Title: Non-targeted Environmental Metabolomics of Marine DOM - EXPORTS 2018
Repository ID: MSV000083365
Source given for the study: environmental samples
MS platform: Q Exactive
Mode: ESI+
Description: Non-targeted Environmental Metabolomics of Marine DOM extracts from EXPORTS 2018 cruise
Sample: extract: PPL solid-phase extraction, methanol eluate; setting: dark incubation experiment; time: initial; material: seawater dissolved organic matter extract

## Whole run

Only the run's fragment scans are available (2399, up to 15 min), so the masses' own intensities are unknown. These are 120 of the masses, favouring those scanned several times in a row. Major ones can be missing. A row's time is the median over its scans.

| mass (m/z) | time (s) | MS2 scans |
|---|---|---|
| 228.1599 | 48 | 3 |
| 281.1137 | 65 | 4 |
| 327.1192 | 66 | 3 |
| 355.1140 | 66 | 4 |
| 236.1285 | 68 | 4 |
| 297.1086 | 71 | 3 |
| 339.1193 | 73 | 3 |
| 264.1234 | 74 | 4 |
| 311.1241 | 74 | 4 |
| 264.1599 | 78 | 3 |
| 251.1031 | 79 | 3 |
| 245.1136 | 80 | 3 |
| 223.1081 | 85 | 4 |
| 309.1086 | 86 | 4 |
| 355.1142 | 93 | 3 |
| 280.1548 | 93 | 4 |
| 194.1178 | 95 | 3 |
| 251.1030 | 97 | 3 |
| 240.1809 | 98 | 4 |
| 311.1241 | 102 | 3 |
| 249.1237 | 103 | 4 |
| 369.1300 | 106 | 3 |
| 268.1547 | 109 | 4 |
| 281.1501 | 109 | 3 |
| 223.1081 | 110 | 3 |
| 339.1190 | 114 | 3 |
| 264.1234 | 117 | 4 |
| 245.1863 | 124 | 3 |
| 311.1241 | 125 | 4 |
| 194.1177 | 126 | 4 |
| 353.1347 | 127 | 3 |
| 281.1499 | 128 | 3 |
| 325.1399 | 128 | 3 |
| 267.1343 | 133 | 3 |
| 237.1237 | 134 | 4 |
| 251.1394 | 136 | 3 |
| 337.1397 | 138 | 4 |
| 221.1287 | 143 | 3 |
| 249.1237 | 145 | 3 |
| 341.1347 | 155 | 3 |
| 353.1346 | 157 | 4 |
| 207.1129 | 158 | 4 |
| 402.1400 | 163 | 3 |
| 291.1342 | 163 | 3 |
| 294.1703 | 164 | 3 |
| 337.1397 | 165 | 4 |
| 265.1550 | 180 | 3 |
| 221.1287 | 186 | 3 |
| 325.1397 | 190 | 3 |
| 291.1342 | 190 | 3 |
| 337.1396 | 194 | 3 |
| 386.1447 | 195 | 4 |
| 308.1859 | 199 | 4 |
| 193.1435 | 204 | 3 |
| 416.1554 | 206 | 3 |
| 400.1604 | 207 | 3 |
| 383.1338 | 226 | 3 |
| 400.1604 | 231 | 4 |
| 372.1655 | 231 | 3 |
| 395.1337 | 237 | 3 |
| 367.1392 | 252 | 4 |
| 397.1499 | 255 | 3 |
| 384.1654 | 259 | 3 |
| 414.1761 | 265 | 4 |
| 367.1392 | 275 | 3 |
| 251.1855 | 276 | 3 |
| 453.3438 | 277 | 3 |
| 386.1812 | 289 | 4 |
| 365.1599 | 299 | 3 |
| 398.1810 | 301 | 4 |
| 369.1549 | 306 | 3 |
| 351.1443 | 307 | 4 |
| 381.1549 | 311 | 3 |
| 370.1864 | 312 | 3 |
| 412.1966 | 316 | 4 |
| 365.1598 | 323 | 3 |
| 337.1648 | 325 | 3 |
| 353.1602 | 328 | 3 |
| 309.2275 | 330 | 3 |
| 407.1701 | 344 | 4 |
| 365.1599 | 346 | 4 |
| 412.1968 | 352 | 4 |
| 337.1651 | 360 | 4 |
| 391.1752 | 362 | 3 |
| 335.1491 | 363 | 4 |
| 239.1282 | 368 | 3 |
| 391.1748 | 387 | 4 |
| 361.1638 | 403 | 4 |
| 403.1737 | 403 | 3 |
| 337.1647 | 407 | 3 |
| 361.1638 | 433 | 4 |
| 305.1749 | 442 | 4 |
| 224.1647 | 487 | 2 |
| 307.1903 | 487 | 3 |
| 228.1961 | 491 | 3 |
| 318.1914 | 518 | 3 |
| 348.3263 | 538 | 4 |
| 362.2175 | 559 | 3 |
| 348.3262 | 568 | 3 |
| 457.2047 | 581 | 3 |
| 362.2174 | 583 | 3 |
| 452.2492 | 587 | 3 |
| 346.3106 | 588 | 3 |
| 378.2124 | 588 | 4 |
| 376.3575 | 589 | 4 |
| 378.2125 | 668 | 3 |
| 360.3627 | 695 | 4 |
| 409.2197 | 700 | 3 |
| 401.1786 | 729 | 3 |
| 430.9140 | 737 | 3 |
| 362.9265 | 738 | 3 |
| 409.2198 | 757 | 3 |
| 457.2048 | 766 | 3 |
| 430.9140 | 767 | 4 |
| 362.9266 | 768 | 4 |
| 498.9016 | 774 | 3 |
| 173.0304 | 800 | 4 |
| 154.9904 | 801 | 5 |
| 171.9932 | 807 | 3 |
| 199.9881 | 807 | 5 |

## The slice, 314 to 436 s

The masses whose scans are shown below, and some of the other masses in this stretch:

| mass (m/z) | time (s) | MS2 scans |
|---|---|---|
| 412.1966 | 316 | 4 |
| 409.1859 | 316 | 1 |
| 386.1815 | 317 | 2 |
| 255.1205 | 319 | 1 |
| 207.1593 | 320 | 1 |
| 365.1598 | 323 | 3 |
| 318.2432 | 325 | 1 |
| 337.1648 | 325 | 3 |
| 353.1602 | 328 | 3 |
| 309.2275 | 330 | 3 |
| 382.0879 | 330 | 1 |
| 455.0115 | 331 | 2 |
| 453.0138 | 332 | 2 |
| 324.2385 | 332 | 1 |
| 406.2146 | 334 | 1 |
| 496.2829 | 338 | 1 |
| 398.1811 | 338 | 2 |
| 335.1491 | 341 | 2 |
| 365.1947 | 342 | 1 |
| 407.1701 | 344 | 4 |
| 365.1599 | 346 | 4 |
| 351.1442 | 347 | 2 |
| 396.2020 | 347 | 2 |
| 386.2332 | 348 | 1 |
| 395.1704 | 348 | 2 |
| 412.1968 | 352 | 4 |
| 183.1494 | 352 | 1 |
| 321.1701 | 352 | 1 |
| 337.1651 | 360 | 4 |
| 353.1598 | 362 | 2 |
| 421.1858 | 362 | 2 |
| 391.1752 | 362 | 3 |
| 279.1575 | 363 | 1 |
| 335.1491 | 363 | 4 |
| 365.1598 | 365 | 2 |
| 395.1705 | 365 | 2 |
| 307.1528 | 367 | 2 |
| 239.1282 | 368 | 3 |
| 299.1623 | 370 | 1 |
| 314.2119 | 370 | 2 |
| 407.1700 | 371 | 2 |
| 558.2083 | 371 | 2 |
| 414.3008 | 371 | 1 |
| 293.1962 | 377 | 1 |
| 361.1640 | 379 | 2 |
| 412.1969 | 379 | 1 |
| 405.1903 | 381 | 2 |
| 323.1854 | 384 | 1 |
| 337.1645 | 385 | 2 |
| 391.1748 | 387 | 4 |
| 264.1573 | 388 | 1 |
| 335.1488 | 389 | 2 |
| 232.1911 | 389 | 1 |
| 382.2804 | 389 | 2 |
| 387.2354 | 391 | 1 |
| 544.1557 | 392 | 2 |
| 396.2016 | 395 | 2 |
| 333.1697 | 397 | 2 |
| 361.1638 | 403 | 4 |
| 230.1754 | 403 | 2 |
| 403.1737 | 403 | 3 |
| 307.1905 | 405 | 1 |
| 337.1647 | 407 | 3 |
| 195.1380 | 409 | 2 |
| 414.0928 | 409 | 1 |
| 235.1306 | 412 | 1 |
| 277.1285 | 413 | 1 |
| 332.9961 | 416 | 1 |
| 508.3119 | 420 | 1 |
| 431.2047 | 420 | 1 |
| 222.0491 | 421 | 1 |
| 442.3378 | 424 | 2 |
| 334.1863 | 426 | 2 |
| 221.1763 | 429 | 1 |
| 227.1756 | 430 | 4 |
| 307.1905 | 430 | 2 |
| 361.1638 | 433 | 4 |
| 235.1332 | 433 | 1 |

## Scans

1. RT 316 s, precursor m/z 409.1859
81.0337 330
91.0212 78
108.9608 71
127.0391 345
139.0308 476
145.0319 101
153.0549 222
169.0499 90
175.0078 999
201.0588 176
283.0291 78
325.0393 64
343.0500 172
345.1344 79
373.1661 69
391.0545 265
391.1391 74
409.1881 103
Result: Ion formula probably C21H29O8+. The call may need more than this one scan. Some main peaks are unassigned, so the spectrum may be mixed.

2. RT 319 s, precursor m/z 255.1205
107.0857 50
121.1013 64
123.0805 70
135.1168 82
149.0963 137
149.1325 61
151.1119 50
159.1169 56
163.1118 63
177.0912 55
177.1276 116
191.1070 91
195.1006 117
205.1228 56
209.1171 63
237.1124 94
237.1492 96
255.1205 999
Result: Ion formula probably C11H20NaO5+. The call may need more than this one scan.
Peaks:
255.1205: C11H20NaO5+ (precursor)
177.0912: C11H13O2+
163.1118: C11H15O+
151.1119: C10H15O+
149.0963: C10H13O+
135.1168: C10H15+
121.1013: C9H13+
107.0857: C8H11+

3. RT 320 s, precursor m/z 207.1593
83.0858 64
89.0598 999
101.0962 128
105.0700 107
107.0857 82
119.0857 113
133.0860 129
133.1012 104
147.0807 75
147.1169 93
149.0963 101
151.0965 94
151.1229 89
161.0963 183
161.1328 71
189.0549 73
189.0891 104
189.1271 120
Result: Tentatively Triethylene glycol monobutyl ether, CCCCOCCOCCOCCO or a related isomer (C10H22O4, [M+H]+).
Peaks:
151.0965: C6H15O4+
133.0860: C6H13O3+
119.0857: C9H11+
107.0857: C8H11+
105.0700: C8H9+
101.0962: C6H13O+
89.0598: C4H9O2+
83.0858: C6H11+

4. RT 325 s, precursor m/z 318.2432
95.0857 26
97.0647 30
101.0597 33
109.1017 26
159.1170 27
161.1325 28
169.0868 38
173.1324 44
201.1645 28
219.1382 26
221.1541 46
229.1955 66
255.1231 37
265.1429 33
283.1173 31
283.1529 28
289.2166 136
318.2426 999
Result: Likely formula C20H31NO2 ([M+H]+, ion C20H32NO2+).
Peaks:
318.2426: C20H32NO2+ (precursor)
289.2166: C19H29O2+
229.1955: C17H25+
221.1541: C14H21O2+
219.1382: C14H19O2+
201.1645: C15H21+
173.1324: C13H17+
161.1325: C12H17+
159.1170: C12H15+
109.1017: C8H13+
101.0597: C5H9O2+
97.0647: C6H9O+
95.0857: C7H11+

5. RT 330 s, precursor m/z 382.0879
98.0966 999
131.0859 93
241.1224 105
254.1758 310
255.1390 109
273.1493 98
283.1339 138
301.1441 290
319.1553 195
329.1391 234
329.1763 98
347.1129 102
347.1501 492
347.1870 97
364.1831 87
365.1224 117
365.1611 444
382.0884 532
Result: Low-mass fragments fit 131.0859 C10H11+, 98.0966 C6H12N+.

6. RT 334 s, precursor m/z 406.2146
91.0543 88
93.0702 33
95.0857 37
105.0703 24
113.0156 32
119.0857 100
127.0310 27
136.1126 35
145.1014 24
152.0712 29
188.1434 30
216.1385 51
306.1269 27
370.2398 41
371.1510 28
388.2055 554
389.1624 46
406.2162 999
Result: The ion is C23H33ClNO3+.

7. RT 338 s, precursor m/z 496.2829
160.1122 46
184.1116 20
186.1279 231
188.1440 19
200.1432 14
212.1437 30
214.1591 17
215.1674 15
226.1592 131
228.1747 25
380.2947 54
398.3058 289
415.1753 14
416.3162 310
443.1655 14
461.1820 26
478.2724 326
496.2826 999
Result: Losses from the precursor: H2O to 478.2724, HPO3 to 416.3162, H3PO4 to 398.3058. Tentative formulas, best first: C26H43NO6P+ 0.88. Assuming C26H43NO6P+: fragments: 478.2724 C26H41NO5P+, 416.3162 C26H42NO3+, 398.3058 C26H40NO2+, 228.1747 C16H22N+, 226.1592 C16H20N+, 214.1591 C15H20N+, 212.1437 C15H18N+, 200.1432 C14H18N+, 188.1440 C13H18N+, 186.1279 C13H16N+, 184.1116 C13H14N+, 160.1122 C11H14N+.

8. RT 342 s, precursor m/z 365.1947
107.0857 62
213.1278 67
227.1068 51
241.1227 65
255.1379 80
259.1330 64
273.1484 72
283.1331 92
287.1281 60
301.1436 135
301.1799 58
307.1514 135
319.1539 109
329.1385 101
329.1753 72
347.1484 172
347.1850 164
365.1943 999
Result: Ion formula probably C20H29O6+. This scan alone may not settle the call.
Peaks:
365.1943: C20H29O6+ (precursor)
347.1850: C20H27O5+
329.1753: C20H25O4+
319.1539: C18H23O5+
301.1799: C19H25O3+
301.1436: C18H21O4+
287.1281: C17H19O4+
283.1331: C18H19O3+
273.1484: C17H21O3+
259.1330: C16H19O3+
255.1379: C17H19O2+
213.1278: C15H17O+
107.0857: C8H11+

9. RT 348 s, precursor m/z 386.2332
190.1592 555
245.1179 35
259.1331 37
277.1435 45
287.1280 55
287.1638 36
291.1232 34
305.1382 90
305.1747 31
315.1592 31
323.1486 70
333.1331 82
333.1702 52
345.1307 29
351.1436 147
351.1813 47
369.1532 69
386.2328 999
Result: Tentative formulas, best first: C23H32NO4+ 0.32.

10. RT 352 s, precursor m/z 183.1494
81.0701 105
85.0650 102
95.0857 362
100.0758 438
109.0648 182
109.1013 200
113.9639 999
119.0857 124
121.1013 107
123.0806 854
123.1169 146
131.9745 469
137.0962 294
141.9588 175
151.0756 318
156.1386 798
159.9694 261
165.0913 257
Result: Likely formula C10H18N2O ([M+H]+, ion C10H19N2O+).
Peaks:
156.1386: C9H18NO+
137.0962: C9H13O+
123.1169: C9H15+
121.1013: C9H13+
119.0857: C9H11+
109.1013: C8H13+
109.0648: C7H9O+
100.0758: C5H10NO+
95.0857: C7H11+
85.0650: C5H9O+
81.0701: C6H9+

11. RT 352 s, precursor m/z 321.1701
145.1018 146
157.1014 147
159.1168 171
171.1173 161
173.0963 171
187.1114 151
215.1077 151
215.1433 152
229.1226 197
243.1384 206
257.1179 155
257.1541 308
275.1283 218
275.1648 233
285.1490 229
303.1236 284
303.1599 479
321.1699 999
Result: Likely formula C18H24O5 ([M+H]+, ion C18H25O5+).
Peaks:
321.1699: C18H25O5+ (precursor)
303.1599: C18H23O4+
285.1490: C18H21O3+
275.1648: C17H23O3+
275.1283: C16H19O4+
257.1541: C17H21O2+
257.1179: C16H17O3+
243.1384: C16H19O2+
229.1226: C15H17O2+
215.1433: C15H19O+
215.1077: C14H15O2+
187.1114: C13H15O+
173.0963: C12H13O+
171.1173: C13H15+
159.1168: C12H15+
157.1014: C12H13+
145.1018: C11H13+

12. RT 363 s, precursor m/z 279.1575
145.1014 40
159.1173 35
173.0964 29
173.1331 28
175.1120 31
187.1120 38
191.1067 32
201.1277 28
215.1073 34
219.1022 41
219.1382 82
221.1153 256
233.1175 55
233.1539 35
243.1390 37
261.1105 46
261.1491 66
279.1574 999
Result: Ion formula probably C14H24NaO4+.
Peaks:
279.1574: C14H24NaO4+ (precursor)
221.1153: C11H18NaO3+
219.1382: C14H19O2+
201.1277: C14H17O+
191.1067: C12H15O2+
187.1120: C13H15O+
175.1120: C12H15O+
173.1331: C13H17+
173.0964: C12H13O+
159.1173: C12H15+
145.1014: C11H13+

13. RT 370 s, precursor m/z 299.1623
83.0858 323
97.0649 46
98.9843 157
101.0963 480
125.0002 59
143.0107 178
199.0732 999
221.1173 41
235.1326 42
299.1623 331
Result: [M+H]+ of C12H27O6P; best candidate, uncertain: Bis(2-butoxyethyl) hydrogen phosphate, CCCCOCCOP(=O)(O)OCCOCCCC.
Structure candidates for C12H27O6P [M+H]+, most likely first:
0.60 Bis(2-butoxyethyl) hydrogen phosphate, CCCCOCCOP(=O)(O)OCCOCCCC
0.40 not listed
Peaks:
299.1623: C12H28O6P+ (precursor)
199.0732: C6H16O5P+
143.0107: C2H8O5P+
125.0002: C2H6O4P+
101.0963: C6H13O+
98.9843: H4O4P+
97.0649: C6H9O+
83.0858: C6H11+

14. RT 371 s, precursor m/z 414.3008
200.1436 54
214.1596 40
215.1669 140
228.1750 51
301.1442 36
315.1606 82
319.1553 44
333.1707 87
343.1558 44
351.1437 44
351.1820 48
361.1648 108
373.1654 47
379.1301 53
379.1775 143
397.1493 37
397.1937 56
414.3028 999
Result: Unknown.

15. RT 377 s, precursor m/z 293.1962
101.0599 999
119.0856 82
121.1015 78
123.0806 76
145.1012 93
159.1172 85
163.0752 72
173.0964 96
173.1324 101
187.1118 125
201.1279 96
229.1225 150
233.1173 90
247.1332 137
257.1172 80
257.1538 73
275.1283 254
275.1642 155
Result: Likely formula C14H28O6 ([M+H]+, ion C14H29O6+).
Peaks:
173.1324: C13H17+
159.1172: C12H15+
145.1012: C11H13+
121.1015: C9H13+
119.0856: C9H11+
101.0599: C5H9O2+

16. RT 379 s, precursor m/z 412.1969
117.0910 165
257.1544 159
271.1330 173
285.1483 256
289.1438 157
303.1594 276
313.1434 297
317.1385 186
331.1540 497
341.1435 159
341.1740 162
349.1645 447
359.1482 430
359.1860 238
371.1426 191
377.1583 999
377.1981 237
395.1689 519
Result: Likely formula C20H26O8 ([M+NH4]+, ion C20H30NO8+).
Peaks:
359.1482: C20H23O6+
349.1645: C19H25O6+
331.1540: C19H23O5+
317.1385: C18H21O5+
313.1434: C19H21O4+
303.1594: C18H23O4+
289.1438: C17H21O4+
285.1483: C18H21O3+
271.1330: C17H19O3+
257.1544: C17H21O2+
117.0910: C6H13O2+

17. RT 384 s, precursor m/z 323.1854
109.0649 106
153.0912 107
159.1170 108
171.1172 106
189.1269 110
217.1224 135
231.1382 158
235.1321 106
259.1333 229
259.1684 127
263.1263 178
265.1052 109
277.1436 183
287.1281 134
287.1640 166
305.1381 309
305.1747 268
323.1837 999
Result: The ion is C18H27O5+.
Peaks:
323.1837: C18H27O5+ (precursor)
305.1747: C18H25O4+
287.1640: C18H23O3+
277.1436: C16H21O4+
259.1684: C17H23O2+
259.1333: C16H19O3+
235.1321: C14H19O3+
231.1382: C15H19O2+
217.1224: C14H17O2+
189.1269: C13H17O+
171.1172: C13H15+
159.1170: C12H15+
153.0912: C9H13O2+
109.0649: C7H9O+

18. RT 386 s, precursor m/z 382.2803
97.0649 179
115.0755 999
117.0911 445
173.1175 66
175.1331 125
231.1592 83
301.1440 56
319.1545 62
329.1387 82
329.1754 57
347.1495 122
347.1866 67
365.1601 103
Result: Likely formula C18H36O7 ([M+NH4]+, ion C18H40NO7+). This scan alone may not settle the call.
Peaks:
175.1331: C9H19O3+
173.1175: C9H17O3+
117.0911: C6H13O2+
115.0755: C6H11O2+
97.0649: C6H9O+

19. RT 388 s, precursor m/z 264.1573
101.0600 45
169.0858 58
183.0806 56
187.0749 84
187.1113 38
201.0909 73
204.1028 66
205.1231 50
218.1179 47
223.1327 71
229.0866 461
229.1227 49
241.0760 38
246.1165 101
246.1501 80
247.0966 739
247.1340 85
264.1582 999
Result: The ion is C13H23NNaO3+. Another ion of the same compound would help confirm this.

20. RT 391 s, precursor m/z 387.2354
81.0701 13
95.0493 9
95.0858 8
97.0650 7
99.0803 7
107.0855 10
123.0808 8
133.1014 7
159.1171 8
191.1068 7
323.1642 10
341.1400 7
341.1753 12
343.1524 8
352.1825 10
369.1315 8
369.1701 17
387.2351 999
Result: Appears at about the same time as scan 18, and together they fit one molecule, C18H36O7, as [M+NH4]+ there and [M+Na]+ here. The ion is then C18H36NaO7+.
Peaks:
387.2351: C18H36NaO7+ (precursor)
191.1068: C12H15O2+
159.1171: C12H15+
133.1014: C10H13+
107.0855: C8H11+
99.0803: C6H11O+
97.0650: C6H9O+
95.0858: C7H11+
95.0493: C6H7O+
81.0701: C6H9+

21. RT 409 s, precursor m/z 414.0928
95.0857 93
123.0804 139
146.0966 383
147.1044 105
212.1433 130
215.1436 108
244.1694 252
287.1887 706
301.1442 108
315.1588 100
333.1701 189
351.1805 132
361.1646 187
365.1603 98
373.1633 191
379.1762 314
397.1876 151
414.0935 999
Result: Low-mass fragments fit 146.0966 C10H12N+, 95.0857 C7H11+.

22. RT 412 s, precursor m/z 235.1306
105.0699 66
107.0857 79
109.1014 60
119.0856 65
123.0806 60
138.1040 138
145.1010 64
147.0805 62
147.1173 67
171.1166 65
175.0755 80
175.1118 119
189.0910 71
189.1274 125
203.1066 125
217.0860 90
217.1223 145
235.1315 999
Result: Likely formula C12H20O3 ([M+Na]+, ion C12H20NaO3+). Another ion of the same compound would help confirm this.
Peaks:
235.1315: C12H20NaO3+ (precursor)
175.1118: C12H15O+
147.1173: C11H15+
147.0805: C10H11O+
145.1010: C11H13+
119.0856: C9H11+
109.1014: C8H13+
107.0857: C8H11+
105.0699: C8H9+

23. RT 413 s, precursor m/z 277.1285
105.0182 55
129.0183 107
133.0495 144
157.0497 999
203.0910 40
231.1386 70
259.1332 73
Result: [M+H]+ of C12H20O7; best candidate, uncertain: Triethyl citrate, CCOC(=O)CC(O)(CC(=O)OCC)C(=O)OCC.
Structure candidates for C12H20O7 [M+H]+, most likely first:
0.62 Triethyl citrate, CCOC(=O)CC(O)(CC(=O)OCC)C(=O)OCC
0.38 not listed
Peaks:
203.0910: C9H15O5+
157.0497: C7H9O4+
133.0495: C5H9O4+
129.0183: C5H5O4+
105.0182: C3H5O4+

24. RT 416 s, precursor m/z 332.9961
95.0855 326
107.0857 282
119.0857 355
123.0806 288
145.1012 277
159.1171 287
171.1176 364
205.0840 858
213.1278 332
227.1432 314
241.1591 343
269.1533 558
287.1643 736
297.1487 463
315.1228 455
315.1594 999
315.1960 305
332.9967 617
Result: Low-mass fragments fit 119.0857 C9H11+, 107.0857 C8H11+, 95.0855 C7H11+.

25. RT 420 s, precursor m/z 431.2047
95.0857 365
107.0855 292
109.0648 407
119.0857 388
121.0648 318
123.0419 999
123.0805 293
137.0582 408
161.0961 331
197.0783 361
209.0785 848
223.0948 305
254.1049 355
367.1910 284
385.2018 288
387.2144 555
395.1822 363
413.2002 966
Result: Losses from the precursor: CO2 to 387.2144. Low-mass fragments fit 121.0648 C8H9O+, 119.0857 C9H11+, 109.0648 C7H9O+, 107.0855 C8H11+, 95.0857 C7H11+.

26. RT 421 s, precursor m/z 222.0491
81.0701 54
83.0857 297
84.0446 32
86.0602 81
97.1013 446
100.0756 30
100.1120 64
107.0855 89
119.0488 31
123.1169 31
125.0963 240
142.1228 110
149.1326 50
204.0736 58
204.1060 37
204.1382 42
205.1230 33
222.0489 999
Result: Likely formula C8H16BrNO ([M+H]+, ion C8H17BrNO+).
Structure candidates for C8H16BrNO [M+H]+, most likely first:
0.50 8-bromooctanamide, NC(=O)CCCCCCCBr
0.50 not listed
Peaks:
222.0489: C8H17BrNO+ (precursor)
142.1228: C8H16NO+
107.0855: C8H11+
100.1120: C6H14N+
100.0756: C5H10NO+
97.1013: C7H13+
86.0602: C4H8NO+
83.0857: C6H11+
81.0701: C6H9+

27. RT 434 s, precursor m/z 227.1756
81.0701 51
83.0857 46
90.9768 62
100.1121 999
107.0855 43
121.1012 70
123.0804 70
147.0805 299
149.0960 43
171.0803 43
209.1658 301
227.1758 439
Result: Likely formula C12H22N2O2 ([M+H]+, ion C12H23N2O2+).
Structure candidates for C12H22N2O2 [M+H]+, most likely first:
0.45 1,8-diazacyclotetradecane-2,7-dione, O=C1CCCCC(=O)NCCCCCCN1
0.55 not listed
Peaks:
227.1758: C12H23N2O2+ (precursor)
209.1658: C12H21N2O+
149.0960: C10H13O+
121.1012: C9H13+
107.0855: C8H11+
100.1121: C6H14N+
83.0857: C6H11+
81.0701: C6H9+

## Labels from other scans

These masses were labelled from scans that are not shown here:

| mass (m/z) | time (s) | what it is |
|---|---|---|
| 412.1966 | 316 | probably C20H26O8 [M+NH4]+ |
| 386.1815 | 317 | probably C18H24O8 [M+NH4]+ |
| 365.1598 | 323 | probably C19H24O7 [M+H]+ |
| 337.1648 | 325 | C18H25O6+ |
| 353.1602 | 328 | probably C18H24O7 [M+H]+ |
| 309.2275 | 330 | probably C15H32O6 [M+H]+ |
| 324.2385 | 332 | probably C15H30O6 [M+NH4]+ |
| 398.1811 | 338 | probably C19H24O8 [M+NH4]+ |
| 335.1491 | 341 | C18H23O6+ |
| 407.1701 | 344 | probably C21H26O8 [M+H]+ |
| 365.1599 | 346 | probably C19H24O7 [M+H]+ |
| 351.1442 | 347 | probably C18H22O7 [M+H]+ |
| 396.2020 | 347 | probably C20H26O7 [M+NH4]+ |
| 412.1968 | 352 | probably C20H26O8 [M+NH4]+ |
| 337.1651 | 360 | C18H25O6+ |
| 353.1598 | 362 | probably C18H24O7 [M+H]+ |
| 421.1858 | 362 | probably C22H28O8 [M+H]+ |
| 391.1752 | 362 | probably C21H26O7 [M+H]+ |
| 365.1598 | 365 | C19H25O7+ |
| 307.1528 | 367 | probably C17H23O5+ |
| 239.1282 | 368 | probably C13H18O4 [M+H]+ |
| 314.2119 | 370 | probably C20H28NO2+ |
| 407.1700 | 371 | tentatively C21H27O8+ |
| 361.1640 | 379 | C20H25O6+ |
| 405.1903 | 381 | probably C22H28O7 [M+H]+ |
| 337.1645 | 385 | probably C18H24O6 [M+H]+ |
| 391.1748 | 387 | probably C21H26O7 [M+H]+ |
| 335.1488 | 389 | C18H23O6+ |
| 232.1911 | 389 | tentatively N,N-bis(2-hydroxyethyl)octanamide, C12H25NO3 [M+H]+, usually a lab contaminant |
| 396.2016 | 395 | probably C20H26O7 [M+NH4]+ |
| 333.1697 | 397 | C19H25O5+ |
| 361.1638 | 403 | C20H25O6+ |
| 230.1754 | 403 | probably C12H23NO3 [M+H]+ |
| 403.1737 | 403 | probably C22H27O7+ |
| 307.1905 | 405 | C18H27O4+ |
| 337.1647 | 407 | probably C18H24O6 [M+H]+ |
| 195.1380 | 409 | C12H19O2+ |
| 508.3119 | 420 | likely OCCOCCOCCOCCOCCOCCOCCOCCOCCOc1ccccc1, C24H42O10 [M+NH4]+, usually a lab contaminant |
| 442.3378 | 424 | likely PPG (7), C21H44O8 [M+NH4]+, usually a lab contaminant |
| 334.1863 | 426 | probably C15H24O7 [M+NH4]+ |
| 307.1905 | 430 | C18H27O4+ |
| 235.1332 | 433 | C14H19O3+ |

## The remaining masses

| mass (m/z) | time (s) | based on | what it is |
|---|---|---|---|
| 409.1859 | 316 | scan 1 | tentatively C21H29O8+ (the spectrum may be mixed) |
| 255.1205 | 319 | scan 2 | tentatively C11H20NaO5+ |
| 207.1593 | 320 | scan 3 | tentatively Triethylene glycol monobutyl ether or an isomer, C10H22O4 [M+H]+, usually a lab contaminant |
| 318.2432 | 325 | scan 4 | probably C20H31NO2 [M+H]+ |
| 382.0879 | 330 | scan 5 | not assigned |
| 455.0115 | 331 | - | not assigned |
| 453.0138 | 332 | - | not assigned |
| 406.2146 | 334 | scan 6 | probably C23H33ClNO3+ |
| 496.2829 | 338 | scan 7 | not assigned |
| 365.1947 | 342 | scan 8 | tentatively C20H29O6+ |
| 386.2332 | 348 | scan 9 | not assigned |
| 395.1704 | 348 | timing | probably [M+H]+ of the molecule that gives 412.1968 (C20H26O8) |
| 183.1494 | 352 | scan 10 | probably C10H18N2O [M+H]+ |
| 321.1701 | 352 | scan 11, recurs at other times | probably C18H24O5 [M+H]+ (perhaps background, or a peak's tail) |
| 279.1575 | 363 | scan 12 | tentatively C14H24NaO4+ |
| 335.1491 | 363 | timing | probably [M+H-H2O]+ of the molecule that gives 353.1598 (C18H24O7) |
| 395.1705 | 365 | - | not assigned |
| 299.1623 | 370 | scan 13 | tentatively Bis(2-butoxyethyl) hydrogen phosphate, C12H27O6P [M+H]+, usually a lab contaminant |
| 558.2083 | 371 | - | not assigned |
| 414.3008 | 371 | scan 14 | not assigned |
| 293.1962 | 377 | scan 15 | probably C14H28O6 [M+H]+ |
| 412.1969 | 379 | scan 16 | probably C20H26O8 [M+NH4]+ |
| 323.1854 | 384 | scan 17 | C18H27O5+ |
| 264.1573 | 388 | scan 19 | probably C13H23NNaO3+ |
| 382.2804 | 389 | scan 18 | probably C18H36O7 [M+NH4]+ |
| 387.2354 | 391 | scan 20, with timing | probably [M+Na]+ of the molecule that gives 382.2804 (C18H36O7) |
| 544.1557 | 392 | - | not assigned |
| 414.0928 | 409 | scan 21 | not assigned |
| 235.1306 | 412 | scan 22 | probably C12H20O3 [M+Na]+ |
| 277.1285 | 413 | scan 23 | tentatively Triethyl citrate, C12H20O7 [M+H]+, usually a lab contaminant |
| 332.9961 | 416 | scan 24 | not assigned |
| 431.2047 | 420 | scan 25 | not assigned |
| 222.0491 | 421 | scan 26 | probably C8H16BrNO [M+H]+ |
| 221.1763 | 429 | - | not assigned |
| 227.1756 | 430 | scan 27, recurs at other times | probably C12H22N2O2 [M+H]+ (perhaps background, or a peak's tail) |
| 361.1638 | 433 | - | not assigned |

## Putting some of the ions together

- At 352 s, 2 masses probably come from one molecule, C20H26O8: 412.1968 [M+NH4]+ and 395.1704 [M+H]+.
- At 362 s, 2 masses probably come from one molecule, C18H24O7: 353.1598 [M+H]+ and 335.1491 [M+H-H2O]+.
- At 389 s, 2 masses probably come from one molecule, C18H36O7: 382.2804 [M+NH4]+ and 387.2354 [M+Na]+.